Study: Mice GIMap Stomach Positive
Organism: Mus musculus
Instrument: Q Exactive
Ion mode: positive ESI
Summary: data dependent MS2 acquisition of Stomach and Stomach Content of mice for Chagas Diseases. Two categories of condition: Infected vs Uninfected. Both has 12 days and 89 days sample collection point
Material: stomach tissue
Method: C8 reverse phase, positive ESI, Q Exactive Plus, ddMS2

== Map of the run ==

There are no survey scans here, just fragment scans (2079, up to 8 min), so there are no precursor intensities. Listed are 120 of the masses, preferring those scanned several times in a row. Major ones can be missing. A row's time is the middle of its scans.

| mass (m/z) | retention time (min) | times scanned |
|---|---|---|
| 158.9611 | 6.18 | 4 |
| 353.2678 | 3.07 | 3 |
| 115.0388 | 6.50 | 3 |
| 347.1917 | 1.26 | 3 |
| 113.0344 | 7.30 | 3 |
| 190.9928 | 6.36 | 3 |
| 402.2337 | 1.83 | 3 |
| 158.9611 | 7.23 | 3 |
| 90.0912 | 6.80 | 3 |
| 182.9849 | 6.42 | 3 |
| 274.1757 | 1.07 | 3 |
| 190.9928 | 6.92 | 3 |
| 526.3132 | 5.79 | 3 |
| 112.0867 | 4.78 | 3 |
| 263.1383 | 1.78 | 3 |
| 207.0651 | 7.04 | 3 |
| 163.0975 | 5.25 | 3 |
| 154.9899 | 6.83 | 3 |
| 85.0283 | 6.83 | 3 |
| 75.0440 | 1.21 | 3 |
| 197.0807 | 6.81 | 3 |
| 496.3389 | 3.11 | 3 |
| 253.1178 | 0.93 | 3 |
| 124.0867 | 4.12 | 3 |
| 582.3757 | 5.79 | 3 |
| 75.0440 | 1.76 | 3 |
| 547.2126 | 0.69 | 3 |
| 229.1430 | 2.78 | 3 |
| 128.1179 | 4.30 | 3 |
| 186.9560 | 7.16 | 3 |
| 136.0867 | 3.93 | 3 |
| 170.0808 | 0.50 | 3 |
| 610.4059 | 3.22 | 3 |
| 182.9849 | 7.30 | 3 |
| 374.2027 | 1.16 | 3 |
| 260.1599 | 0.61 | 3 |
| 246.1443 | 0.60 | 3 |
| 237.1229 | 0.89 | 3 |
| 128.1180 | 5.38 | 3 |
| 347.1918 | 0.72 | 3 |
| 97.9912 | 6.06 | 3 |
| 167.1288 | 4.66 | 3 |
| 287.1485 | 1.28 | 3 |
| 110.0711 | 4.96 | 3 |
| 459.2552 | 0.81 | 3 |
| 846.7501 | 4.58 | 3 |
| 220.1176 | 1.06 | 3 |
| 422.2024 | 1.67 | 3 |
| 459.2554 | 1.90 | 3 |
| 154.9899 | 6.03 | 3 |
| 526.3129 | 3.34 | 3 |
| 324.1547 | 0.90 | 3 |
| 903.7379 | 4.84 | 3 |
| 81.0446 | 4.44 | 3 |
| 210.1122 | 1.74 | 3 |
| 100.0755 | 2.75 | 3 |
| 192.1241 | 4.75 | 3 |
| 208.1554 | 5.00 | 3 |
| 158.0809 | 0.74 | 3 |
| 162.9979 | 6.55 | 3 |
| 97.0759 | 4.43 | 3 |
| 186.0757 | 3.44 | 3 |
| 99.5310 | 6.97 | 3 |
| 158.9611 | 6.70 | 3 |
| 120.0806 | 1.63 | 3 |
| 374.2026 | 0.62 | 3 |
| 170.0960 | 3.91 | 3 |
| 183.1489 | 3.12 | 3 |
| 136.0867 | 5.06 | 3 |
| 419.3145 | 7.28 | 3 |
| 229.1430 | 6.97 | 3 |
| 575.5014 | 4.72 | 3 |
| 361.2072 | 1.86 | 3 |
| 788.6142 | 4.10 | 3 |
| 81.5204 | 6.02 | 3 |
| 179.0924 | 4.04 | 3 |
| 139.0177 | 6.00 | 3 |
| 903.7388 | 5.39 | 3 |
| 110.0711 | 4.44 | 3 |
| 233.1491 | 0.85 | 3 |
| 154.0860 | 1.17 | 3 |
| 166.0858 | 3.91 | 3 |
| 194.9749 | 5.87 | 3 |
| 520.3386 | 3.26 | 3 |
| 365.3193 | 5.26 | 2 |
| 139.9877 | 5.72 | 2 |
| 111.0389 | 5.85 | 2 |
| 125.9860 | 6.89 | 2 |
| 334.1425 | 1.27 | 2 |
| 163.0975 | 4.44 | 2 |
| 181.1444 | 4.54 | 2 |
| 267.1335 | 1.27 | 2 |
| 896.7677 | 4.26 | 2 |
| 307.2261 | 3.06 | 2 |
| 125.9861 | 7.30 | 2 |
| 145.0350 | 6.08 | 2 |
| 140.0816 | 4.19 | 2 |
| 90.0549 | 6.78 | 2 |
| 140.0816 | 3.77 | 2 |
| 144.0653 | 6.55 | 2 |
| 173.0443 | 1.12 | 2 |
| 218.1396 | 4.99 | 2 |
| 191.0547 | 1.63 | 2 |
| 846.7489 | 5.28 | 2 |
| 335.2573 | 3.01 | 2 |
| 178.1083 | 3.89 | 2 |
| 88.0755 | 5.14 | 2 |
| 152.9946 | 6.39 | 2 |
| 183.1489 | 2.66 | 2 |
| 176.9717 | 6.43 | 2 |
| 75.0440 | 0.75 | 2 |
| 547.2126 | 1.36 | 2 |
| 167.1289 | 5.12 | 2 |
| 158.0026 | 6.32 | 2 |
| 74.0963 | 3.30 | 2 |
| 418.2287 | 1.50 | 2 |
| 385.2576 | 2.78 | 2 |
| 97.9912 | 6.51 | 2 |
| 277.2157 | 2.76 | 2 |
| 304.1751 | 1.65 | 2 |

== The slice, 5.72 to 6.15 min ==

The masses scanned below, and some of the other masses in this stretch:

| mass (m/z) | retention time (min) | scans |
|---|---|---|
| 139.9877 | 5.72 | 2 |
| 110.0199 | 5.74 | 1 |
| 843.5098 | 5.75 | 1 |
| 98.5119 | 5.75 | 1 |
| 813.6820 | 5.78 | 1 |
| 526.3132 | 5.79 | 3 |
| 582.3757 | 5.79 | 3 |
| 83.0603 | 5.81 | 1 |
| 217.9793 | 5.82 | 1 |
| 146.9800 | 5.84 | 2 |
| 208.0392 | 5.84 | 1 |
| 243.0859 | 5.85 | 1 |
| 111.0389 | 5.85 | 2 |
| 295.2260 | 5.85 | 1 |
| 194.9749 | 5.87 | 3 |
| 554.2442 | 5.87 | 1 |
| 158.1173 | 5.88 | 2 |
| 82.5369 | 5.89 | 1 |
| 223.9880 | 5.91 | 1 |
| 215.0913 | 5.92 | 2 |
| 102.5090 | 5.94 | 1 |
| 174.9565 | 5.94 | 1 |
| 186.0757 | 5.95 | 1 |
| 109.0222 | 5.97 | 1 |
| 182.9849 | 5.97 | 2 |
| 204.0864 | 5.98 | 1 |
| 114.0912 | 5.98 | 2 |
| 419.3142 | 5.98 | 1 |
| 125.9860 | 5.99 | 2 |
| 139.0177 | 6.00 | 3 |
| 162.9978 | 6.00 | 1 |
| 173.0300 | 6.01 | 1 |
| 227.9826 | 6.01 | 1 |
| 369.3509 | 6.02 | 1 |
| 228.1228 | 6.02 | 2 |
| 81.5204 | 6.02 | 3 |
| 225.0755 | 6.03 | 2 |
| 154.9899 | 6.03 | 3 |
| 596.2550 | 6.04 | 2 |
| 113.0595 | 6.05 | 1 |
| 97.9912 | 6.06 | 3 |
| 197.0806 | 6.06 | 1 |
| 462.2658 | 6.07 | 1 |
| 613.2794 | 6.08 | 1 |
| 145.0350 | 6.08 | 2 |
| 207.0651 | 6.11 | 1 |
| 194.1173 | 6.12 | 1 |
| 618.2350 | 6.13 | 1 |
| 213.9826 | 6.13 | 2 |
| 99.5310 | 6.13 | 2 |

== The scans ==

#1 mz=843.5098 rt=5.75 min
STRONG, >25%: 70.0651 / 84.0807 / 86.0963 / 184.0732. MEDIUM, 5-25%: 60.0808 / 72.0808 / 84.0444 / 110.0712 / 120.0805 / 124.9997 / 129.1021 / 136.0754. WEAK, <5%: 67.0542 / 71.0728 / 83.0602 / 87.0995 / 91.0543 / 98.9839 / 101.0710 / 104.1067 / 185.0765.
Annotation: Fragments with one fitting formula: 136.0754 C8H10NO+, 129.1021 C6H13N2O+, 120.0805 C8H10N+, 110.0712 C5H8N3+, 86.0963 C5H12N+, 84.0807 C5H10N+, 84.0444 C4H6NO+, 72.0808 C4H10N+, 70.0651 C4H8N+, 60.0808 C3H10N+. Commonly read as 84.0807 (lysine or pipecolate immonium), 84.0444 (glutamate or glutamine fragment), 70.0651 (proline immonium), though other structures fit.

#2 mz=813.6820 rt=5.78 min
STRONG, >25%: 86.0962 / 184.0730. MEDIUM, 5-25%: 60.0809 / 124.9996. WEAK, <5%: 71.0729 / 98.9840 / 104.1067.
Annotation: sphingomyelin; SM 42:2;O2; C47H93N2O6P; [M+H]+.
Peak formulas, by exact mass:
- 184.0730 = C5H15NO4P+
- 124.9996 = C2H6O4P+
- 86.0962 = C5H12N+
- 60.0809 = C3H10N+

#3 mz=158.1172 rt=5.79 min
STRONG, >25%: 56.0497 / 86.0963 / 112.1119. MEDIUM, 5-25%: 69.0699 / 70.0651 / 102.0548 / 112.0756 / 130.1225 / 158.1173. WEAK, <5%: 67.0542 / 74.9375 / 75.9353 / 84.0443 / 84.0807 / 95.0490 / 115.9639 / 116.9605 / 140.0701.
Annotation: C8H16NO2+; most likely C8H15NO2 as [M+H]+. No structure assigned. (p = 0.87).
Peak formulas, by exact mass:
- 158.1173 = precursor
- 130.1225 = C7H16NO+
- 112.1119 = C7H14N+
- 112.0756 = C6H10NO+
- 102.0548 = C4H8NO2+
- 86.0963 = C5H12N+
- 70.0651 = C4H8N+
- 69.0699 = C5H9+
- 56.0497 = C3H6N+
Structure candidates for C8H15NO2 [M+H]+, most likely first:
- 2-(ethenylamino)-4-methylpentanoic acid, C=CNC(CC(C)C)C(=O)O 13%
- 2-methyl-4-(2-methylpropyl)-1,3-oxazolidin-5-one, CC(C)CC1NC(C)OC1=O 4%
- none of these 83%

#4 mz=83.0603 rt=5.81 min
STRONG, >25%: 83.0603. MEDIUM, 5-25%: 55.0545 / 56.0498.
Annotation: C4H7N2+; most likely C4H6N2 as [M+H]+. No structure assigned. (p = 0.93).
Peak formulas, by exact mass:
- 83.0603 = precursor
- 56.0498 = C3H6N+
Structure candidates for C4H6N2 [M+H]+, most likely first:
- Fomepizole, Cc1cn[nH]c1 25%
- 4-methylimidazole, Cc1cnc[nH]1 5%
- N-methylpyrazole, Cn1cccn1 4%
- 5-methyl-1H-pyrazole, Cc1ccn[nH]1 3%
- 1-Methylimidazole, Cn1ccnc1 3%
- none of these 60%

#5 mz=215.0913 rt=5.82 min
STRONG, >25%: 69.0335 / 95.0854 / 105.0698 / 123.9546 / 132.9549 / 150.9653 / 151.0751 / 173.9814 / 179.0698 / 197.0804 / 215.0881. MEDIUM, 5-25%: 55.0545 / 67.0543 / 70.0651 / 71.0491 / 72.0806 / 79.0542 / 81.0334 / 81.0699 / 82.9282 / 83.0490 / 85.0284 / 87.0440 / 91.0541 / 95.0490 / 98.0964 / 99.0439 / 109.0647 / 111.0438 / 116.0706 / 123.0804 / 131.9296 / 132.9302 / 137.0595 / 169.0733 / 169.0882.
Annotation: Losses from the precursor: H2O to 197.0804, 2 H2O to 179.0698, CH2O2 + H2O to 151.0751, C6H10O4 to 69.0335. Fragments with one fitting formula: 151.0751 C9H11O2+, 137.0595 C8H9O2+, 123.0804 C8H11O+, 111.0438 C6H7O2+, 109.0647 C7H9O+, 105.0698 C8H9+, 99.0439 C5H7O2+, 95.0854 C7H11+, 95.0490 C6H7O+, 91.0541 C7H7+, 87.0440 C4H7O2+, 85.0284 C4H5O2+, 83.0490 C5H7O+, 81.0699 C6H9+, 81.0334 C5H5O+, 79.0542 C6H7+, 72.0806 C4H10N+, 71.0491 C4H7O+, 70.0651 C4H8N+, 69.0335 C4H5O+, 67.0543 C5H7+, 55.0545 C4H7+. Commonly read as 91.0541 (benzyl or tropylium), though other structures fit.

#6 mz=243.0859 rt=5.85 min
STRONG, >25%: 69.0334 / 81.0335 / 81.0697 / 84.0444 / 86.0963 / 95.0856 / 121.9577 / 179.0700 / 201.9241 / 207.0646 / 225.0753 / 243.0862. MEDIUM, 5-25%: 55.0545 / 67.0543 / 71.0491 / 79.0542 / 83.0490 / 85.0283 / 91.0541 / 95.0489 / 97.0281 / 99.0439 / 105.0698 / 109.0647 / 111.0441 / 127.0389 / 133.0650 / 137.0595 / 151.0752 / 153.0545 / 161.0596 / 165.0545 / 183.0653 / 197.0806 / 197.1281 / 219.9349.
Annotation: Losses from the precursor: H2O to 225.0753, 2 H2O to 207.0646, CH2O2 + H2O to 179.0700, C6H10O5 to 81.0335. Fragments with one fitting formula: 153.0545 C8H9O3+, 151.0752 C9H11O2+, 137.0595 C8H9O2+, 127.0389 C6H7O3+, 111.0441 C6H7O2+, 109.0647 C7H9O+, 105.0698 C8H9+, 99.0439 C5H7O2+, 97.0281 C5H5O2+, 95.0856 C7H11+, 95.0489 C6H7O+, 91.0541 C7H7+, 85.0283 C4H5O2+, 84.0444 C4H6NO+, 83.0490 C5H7O+, 81.0697 C6H9+, 81.0335 C5H5O+, 79.0542 C6H7+, 71.0491 C4H7O+, 69.0334 C4H5O+, 67.0543 C5H7+, 55.0545 C4H7+. Commonly read as 91.0541 (benzyl or tropylium), 84.0444 (glutamate or glutamine fragment), though other structures fit.

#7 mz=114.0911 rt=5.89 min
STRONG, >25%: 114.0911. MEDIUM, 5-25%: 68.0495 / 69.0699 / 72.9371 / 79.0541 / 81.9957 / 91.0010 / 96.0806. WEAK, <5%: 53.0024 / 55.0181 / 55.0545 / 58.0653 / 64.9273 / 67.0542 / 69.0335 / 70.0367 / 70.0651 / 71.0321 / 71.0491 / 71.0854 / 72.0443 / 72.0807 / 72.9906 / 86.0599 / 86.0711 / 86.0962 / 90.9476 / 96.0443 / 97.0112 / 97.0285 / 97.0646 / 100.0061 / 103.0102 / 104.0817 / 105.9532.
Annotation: The ion is C6H12NO+. May be an in-source fragment.

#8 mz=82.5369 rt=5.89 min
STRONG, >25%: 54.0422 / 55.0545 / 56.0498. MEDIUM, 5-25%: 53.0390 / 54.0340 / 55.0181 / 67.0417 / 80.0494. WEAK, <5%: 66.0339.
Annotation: Unknown.

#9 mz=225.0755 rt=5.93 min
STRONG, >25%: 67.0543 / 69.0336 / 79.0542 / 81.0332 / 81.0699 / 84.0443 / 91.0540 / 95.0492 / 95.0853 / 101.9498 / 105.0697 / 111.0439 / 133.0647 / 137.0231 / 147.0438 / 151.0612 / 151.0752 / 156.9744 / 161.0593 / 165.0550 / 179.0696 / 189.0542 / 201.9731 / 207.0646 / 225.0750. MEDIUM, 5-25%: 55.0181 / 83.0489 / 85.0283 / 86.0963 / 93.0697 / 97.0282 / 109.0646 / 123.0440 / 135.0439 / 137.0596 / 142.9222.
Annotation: Formula C11H12O5 ([M+H]+), rings plus double bonds: 6. No structure assigned.
Peak formulas, by exact mass:
- 225.0750 = precursor
- 207.0646 = C11H11O4+
- 189.0542 = C11H9O3+
- 179.0696 = C10H11O3+
- 165.0550 = C9H9O3+
- 161.0593 = C10H9O2+
- 151.0752 = C9H11O2+
- 147.0438 = C9H7O2+
- 137.0596 = C8H9O2+
- 137.0231 = C7H5O3+
- 135.0439 = C8H7O2+
- 133.0647 = C9H9O+
- 123.0440 = C7H7O2+
- 111.0439 = C6H7O2+
- 109.0646 = C7H9O+
- 105.0697 = C8H9+
- 97.0282 = C5H5O2+
- 95.0853 = C7H11+
- 95.0492 = C6H7O+
- 93.0697 = C7H9+
- 91.0540 = C7H7+
- 85.0283 = C4H5O2+
- 83.0489 = C5H7O+
- 81.0699 = C6H9+
- 81.0332 = C5H5O+
- 79.0542 = C6H7+
- 69.0336 = C4H5O+
- 67.0543 = C5H7+
- 55.0181 = C3H3O+

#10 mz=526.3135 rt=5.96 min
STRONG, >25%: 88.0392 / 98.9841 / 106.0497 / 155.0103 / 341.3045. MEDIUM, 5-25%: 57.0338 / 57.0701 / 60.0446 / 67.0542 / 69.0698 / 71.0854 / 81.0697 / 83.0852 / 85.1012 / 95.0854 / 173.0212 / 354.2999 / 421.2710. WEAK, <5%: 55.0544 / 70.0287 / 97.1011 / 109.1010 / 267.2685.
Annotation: Lipid LPS 18:0 (C24H48NO9P, [M+H]+); chains and positions are not fixed. (p = 0.95).
Peak formulas, by exact mass:
- 421.2710 = C21H42O6P+
- 354.2999 = C21H40NO3+
- 341.3045 = C21H41O3+
- 173.0212 = C3H10O6P+
- 155.0103 = C3H8O5P+
- 109.1010 = C8H13+
- 106.0497 = C3H8NO3+
- 98.9841 = H4O4P+
- 97.1011 = C7H13+
- 95.0854 = C7H11+
- 88.0392 = C3H6NO2+
- 85.1012 = C6H13+
- 83.0852 = C6H11+
- 81.0697 = C6H9+
- 71.0854 = C5H11+
- 69.0698 = C5H9+
- 67.0542 = C5H7+
- 60.0446 = C2H6NO+
- 57.0701 = C4H9+
- 57.0338 = C3H5O+

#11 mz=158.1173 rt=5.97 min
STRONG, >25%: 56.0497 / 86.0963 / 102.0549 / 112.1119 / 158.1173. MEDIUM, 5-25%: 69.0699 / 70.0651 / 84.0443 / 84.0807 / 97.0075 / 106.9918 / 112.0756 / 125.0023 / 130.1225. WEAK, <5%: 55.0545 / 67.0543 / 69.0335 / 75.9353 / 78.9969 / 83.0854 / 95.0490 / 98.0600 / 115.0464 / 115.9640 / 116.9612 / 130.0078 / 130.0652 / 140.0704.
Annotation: C8H16NO2+; most likely C8H15NO2 as [M+H]+. No structure assigned. (p = 0.86).
Peak formulas, by exact mass:
- 158.1173 = precursor
- 130.1225 = C7H16NO+
- 112.1119 = C7H14N+
- 112.0756 = C6H10NO+
- 102.0549 = C4H8NO2+
- 86.0963 = C5H12N+
- 84.0807 = C5H10N+
- 84.0443 = C4H6NO+
- 70.0651 = C4H8N+
- 69.0699 = C5H9+
- 67.0543 = C5H7+
- 56.0497 = C3H6N+
Structure candidates for C8H15NO2 [M+H]+, most likely first:
- 2-(ethenylamino)-4-methylpentanoic acid, C=CNC(CC(C)C)C(=O)O 13%
- 2-methyl-4-(2-methylpropyl)-1,3-oxazolidin-5-one, CC(C)CC1NC(C)OC1=O 4%
- none of these 83%

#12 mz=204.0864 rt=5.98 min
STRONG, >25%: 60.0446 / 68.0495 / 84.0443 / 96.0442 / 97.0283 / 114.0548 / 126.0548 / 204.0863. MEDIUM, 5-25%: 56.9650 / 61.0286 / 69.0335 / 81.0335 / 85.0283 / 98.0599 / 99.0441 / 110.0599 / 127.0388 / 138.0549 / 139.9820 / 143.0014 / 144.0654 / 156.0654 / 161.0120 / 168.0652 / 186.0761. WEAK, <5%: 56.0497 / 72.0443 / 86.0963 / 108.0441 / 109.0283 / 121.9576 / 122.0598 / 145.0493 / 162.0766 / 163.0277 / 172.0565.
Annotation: The ion is C8H14NO5+. (p = 1.00).
Peak formulas, by exact mass:
- 204.0863 = precursor
- 186.0761 = C8H12NO4+
- 168.0652 = C8H10NO3+
- 156.0654 = C7H10NO3+
- 145.0493 = C6H9O4+
- 144.0654 = C6H10NO3+
- 138.0549 = C7H8NO2+
- 127.0388 = C6H7O3+
- 126.0548 = C6H8NO2+
- 114.0548 = C5H8NO2+
- 110.0599 = C6H8NO+
- 109.0283 = C6H5O2+
- 99.0441 = C5H7O2+
- 98.0599 = C5H8NO+
- 97.0283 = C5H5O2+
- 96.0442 = C5H6NO+
- 85.0283 = C4H5O2+
- 84.0443 = C4H6NO+
- 81.0335 = C5H5O+
- 69.0335 = C4H5O+
- 68.0495 = C4H6N+
- 61.0286 = C2H5O2+
- 60.0446 = C2H6NO+
- 56.0497 = C3H6N+

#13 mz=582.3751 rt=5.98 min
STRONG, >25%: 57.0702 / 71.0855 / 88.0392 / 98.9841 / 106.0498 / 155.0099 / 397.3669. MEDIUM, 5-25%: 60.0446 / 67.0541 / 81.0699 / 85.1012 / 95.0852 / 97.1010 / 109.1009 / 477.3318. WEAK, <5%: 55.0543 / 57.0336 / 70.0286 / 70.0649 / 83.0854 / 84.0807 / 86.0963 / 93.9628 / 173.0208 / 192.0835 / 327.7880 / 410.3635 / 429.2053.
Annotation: Lipid LPS 22:0 (C28H56NO9P, [M+H]+); chains and positions are not fixed. (p = 0.95).
Peak formulas, by exact mass:
- 477.3318 = C25H50O6P+
- 410.3635 = C25H48NO3+
- 397.3669 = C25H49O3+
- 173.0208 = C3H10O6P+
- 155.0099 = C3H8O5P+
- 109.1009 = C8H13+
- 106.0498 = C3H8NO3+
- 98.9841 = H4O4P+
- 97.1010 = C7H13+
- 95.0852 = C7H11+
- 88.0392 = C3H6NO2+
- 86.0963 = C5H12N+
- 85.1012 = C6H13+
- 81.0699 = C6H9+
- 71.0855 = C5H11+
- 67.0541 = C5H7+
- 60.0446 = C2H6NO+
- 57.0702 = C4H9+

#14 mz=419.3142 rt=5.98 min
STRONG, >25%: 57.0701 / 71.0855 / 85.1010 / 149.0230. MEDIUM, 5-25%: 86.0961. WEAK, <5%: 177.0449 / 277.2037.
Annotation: C26H43O4+; most likely C26H42O4 as [M+H]+. No structure assigned. (p = 0.98).
Peak formulas, by exact mass:
- 149.0230 = C8H5O3+
- 85.1010 = C6H13+
- 71.0855 = C5H11+
- 57.0701 = C4H9+

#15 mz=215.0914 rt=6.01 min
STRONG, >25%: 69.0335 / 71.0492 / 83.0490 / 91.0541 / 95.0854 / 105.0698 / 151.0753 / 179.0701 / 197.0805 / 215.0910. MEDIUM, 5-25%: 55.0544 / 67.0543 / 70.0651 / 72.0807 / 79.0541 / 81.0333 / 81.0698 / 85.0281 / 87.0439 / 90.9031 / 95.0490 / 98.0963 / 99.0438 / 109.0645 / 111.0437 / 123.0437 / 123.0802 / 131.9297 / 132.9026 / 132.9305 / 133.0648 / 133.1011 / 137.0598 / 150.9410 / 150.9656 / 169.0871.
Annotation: Level 4: C10H14O5 | [M+H]+.
Peak formulas, by exact mass:
- 215.0910 = precursor
- 197.0805 = C10H13O4+
- 179.0701 = C10H11O3+
- 151.0753 = C9H11O2+
- 137.0598 = C8H9O2+
- 133.0648 = C9H9O+
- 123.0802 = C8H11O+
- 123.0437 = C7H7O2+
- 111.0437 = C6H7O2+
- 109.0645 = C7H9O+
- 105.0698 = C8H9+
- 99.0438 = C5H7O2+
- 95.0854 = C7H11+
- 95.0490 = C6H7O+
- 91.0541 = C7H7+
- 87.0439 = C4H7O2+
- 85.0281 = C4H5O2+
- 83.0490 = C5H7O+
- 81.0698 = C6H9+
- 81.0333 = C5H5O+
- 79.0541 = C6H7+
- 71.0492 = C4H7O+
- 69.0335 = C4H5O+
- 67.0543 = C5H7+
- 55.0544 = C4H7+

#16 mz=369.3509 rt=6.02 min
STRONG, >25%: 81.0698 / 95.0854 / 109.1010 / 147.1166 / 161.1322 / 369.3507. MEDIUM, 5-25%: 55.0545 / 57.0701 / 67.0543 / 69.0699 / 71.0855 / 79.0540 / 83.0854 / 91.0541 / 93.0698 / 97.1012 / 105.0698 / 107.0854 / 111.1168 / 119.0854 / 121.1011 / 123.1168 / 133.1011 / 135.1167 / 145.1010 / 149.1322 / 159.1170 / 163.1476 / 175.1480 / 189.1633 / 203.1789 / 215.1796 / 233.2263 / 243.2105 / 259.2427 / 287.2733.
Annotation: The ion is C27H45+. (p = 1.00).
Peak formulas, by exact mass:
- 369.3507 = precursor
- 287.2733 = C21H35+
- 243.2105 = C18H27+
- 233.2263 = C17H29+
- 215.1796 = C16H23+
- 203.1789 = C15H23+
- 189.1633 = C14H21+
- 175.1480 = C13H19+
- 163.1476 = C12H19+
- 161.1322 = C12H17+
- 159.1170 = C12H15+
- 149.1322 = C11H17+
- 147.1166 = C11H15+
- 145.1010 = C11H13+
- 135.1167 = C10H15+
- 133.1011 = C10H13+
- 123.1168 = C9H15+
- 121.1011 = C9H13+
- 119.0854 = C9H11+
- 111.1168 = C8H15+
- 109.1010 = C8H13+
- 107.0854 = C8H11+
- 105.0698 = C8H9+
- 97.1012 = C7H13+
- 95.0854 = C7H11+
- 93.0698 = C7H9+
- 91.0541 = C7H7+
- 83.0854 = C6H11+
- 81.0698 = C6H9+
- 79.0540 = C6H7+
- 71.0855 = C5H11+
- 69.0699 = C5H9+
- 67.0543 = C5H7+
- 57.0701 = C4H9+
- 55.0545 = C4H7+

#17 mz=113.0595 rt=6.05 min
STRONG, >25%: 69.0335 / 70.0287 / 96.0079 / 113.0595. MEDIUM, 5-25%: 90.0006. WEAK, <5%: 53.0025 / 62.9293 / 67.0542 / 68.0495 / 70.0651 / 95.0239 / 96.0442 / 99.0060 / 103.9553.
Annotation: The ion is C6H9O2+. (p = 0.99). Class: Carboxylic acids and derivatives.
Peak formulas, by exact mass:
- 113.0595 = precursor
- 69.0335 = C4H5O+
Structure candidates for C6H10O3 [M+H-H2O]+, most likely first:
- (Hydroxyethyl)methacrylate, C=C(C)C(=O)OCCO 49%
- none of these 51%

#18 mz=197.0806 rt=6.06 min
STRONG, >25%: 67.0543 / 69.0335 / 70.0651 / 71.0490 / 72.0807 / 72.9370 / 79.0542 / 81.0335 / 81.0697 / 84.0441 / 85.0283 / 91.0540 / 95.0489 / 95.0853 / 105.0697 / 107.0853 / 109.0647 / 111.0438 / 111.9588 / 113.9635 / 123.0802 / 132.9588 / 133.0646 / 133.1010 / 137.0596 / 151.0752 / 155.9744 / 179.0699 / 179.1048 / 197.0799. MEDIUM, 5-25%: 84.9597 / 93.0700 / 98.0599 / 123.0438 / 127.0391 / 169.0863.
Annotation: Losses from the precursor: H2O to 179.0699, CH2O2 to 151.0752, C2H4O2 to 137.0596, CH2O2 + H2O to 133.0646. Fragments with one fitting formula: 151.0752 C9H11O2+, 137.0596 C8H9O2+, 127.0391 C6H7O3+, 123.0802 C8H11O+, 123.0438 C7H7O2+, 111.0438 C6H7O2+, 109.0647 C7H9O+, 107.0853 C8H11+, 105.0697 C8H9+, 95.0853 C7H11+, 95.0489 C6H7O+, 93.0700 C7H9+, 91.0540 C7H7+, 85.0283 C4H5O2+, 81.0697 C6H9+, 81.0335 C5H5O+, 79.0542 C6H7+, 71.0490 C4H7O+, 69.0335 C4H5O+, 67.0543 C5H7+. Commonly read as 91.0540 (benzyl or tropylium), though other structures fit.

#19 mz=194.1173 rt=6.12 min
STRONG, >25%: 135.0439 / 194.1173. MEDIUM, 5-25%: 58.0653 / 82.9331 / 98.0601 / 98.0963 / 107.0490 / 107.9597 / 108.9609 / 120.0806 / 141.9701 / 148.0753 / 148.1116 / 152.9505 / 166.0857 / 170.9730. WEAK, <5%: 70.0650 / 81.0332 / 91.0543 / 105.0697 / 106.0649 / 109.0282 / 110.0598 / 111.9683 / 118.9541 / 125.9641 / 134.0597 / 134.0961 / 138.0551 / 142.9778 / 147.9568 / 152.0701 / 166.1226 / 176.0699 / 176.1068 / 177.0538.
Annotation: The ion is C11H16NO2+. (p = 1.00).
Peak formulas, by exact mass:
- 194.1173 = precursor
- 176.1068 = C11H14NO+
- 166.1226 = C10H16NO+
- 166.0857 = C9H12NO2+
- 152.0701 = C8H10NO2+
- 148.1116 = C10H14N+
- 148.0753 = C9H10NO+
- 138.0551 = C7H8NO2+
- 135.0439 = C8H7O2+
- 134.0961 = C9H12N+
- 134.0597 = C8H8NO+
- 120.0806 = C8H10N+
- 110.0598 = C6H8NO+
- 109.0282 = C6H5O2+
- 107.0490 = C7H7O+
- 106.0649 = C7H8N+
- 105.0697 = C8H9+
- 98.0963 = C6H12N+
- 98.0601 = C5H8NO+
- 91.0543 = C7H7+
- 81.0332 = C5H5O+
- 70.0650 = C4H8N+
- 58.0653 = C3H8N+

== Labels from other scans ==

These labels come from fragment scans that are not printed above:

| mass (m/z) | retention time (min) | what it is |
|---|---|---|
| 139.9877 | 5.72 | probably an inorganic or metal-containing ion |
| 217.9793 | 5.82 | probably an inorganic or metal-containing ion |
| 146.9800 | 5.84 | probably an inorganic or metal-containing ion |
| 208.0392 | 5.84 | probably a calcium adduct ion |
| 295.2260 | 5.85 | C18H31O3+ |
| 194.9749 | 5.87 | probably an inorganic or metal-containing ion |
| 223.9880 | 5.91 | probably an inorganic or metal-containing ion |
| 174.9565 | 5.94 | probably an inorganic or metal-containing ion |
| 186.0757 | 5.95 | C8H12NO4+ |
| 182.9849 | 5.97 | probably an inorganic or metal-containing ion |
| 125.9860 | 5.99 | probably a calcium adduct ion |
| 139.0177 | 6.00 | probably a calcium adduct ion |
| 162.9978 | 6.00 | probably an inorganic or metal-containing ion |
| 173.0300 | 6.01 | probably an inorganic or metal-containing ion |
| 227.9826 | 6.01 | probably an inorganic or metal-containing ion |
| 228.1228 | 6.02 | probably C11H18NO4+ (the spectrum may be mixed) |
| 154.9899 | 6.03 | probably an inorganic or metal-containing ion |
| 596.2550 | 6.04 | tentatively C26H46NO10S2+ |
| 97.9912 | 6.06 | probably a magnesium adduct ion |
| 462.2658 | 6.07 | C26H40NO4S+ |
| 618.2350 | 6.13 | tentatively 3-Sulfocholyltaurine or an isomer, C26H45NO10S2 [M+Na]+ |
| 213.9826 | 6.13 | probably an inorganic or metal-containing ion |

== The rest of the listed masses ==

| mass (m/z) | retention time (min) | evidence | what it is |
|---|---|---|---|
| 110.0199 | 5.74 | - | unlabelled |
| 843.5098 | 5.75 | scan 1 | unlabelled |
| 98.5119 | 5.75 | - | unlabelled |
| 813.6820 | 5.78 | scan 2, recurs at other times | SM 42:2;O2, C47H93N2O6P [M+H]+ (perhaps background, or a peak's tail) |
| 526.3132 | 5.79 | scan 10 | LPS 18:0, C24H48NO9P [M+H]+ |
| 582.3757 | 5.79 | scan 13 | LPS 22:0, C28H56NO9P [M+H]+ |
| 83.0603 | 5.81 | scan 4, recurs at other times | probably C4H6N2 [M+H]+ (perhaps background, or a peak's tail) |
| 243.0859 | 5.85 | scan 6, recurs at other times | unlabelled (perhaps background, or a peak's tail) |
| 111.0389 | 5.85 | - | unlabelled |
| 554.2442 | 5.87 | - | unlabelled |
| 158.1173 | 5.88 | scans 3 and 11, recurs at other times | probably C8H15NO2 [M+H]+ (perhaps background, or a peak's tail) |
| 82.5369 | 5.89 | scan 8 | unlabelled |
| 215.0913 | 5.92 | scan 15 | probably C10H14O5 [M+H]+ |
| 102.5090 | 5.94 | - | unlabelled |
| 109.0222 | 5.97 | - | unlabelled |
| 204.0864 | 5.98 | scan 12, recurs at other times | C8H14NO5+ (perhaps background, or a peak's tail) |
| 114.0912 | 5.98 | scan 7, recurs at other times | probably C6H12NO+ (perhaps background, or a peak's tail) |
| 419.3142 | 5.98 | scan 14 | probably C26H42O4 [M+H]+ |
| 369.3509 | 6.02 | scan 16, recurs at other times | C27H45+ (perhaps background, or a peak's tail) |
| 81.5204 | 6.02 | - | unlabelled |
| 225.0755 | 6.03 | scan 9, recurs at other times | probably C11H12O5 [M+H]+ (perhaps background, or a peak's tail) |
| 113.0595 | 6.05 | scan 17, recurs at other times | C6H9O2+ (perhaps background, or a peak's tail) |
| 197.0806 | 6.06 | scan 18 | unlabelled |
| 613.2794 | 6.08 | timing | probably [M+NH4]+ of the molecule that gives 618.2350 (tentatively 3-Sulfocholyltaurine or an isomer) |
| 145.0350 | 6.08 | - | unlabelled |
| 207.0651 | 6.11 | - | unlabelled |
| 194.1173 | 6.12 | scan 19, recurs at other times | C11H16NO2+ (perhaps background, or a peak's tail) |
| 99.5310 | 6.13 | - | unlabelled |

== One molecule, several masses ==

- At 6.13 min, 2 masses probably come from one molecule, tentatively 3-Sulfocholyltaurine or an isomer (C26H45NO10S2): 618.2350 [M+Na]+ and 613.2794 [M+NH4]+.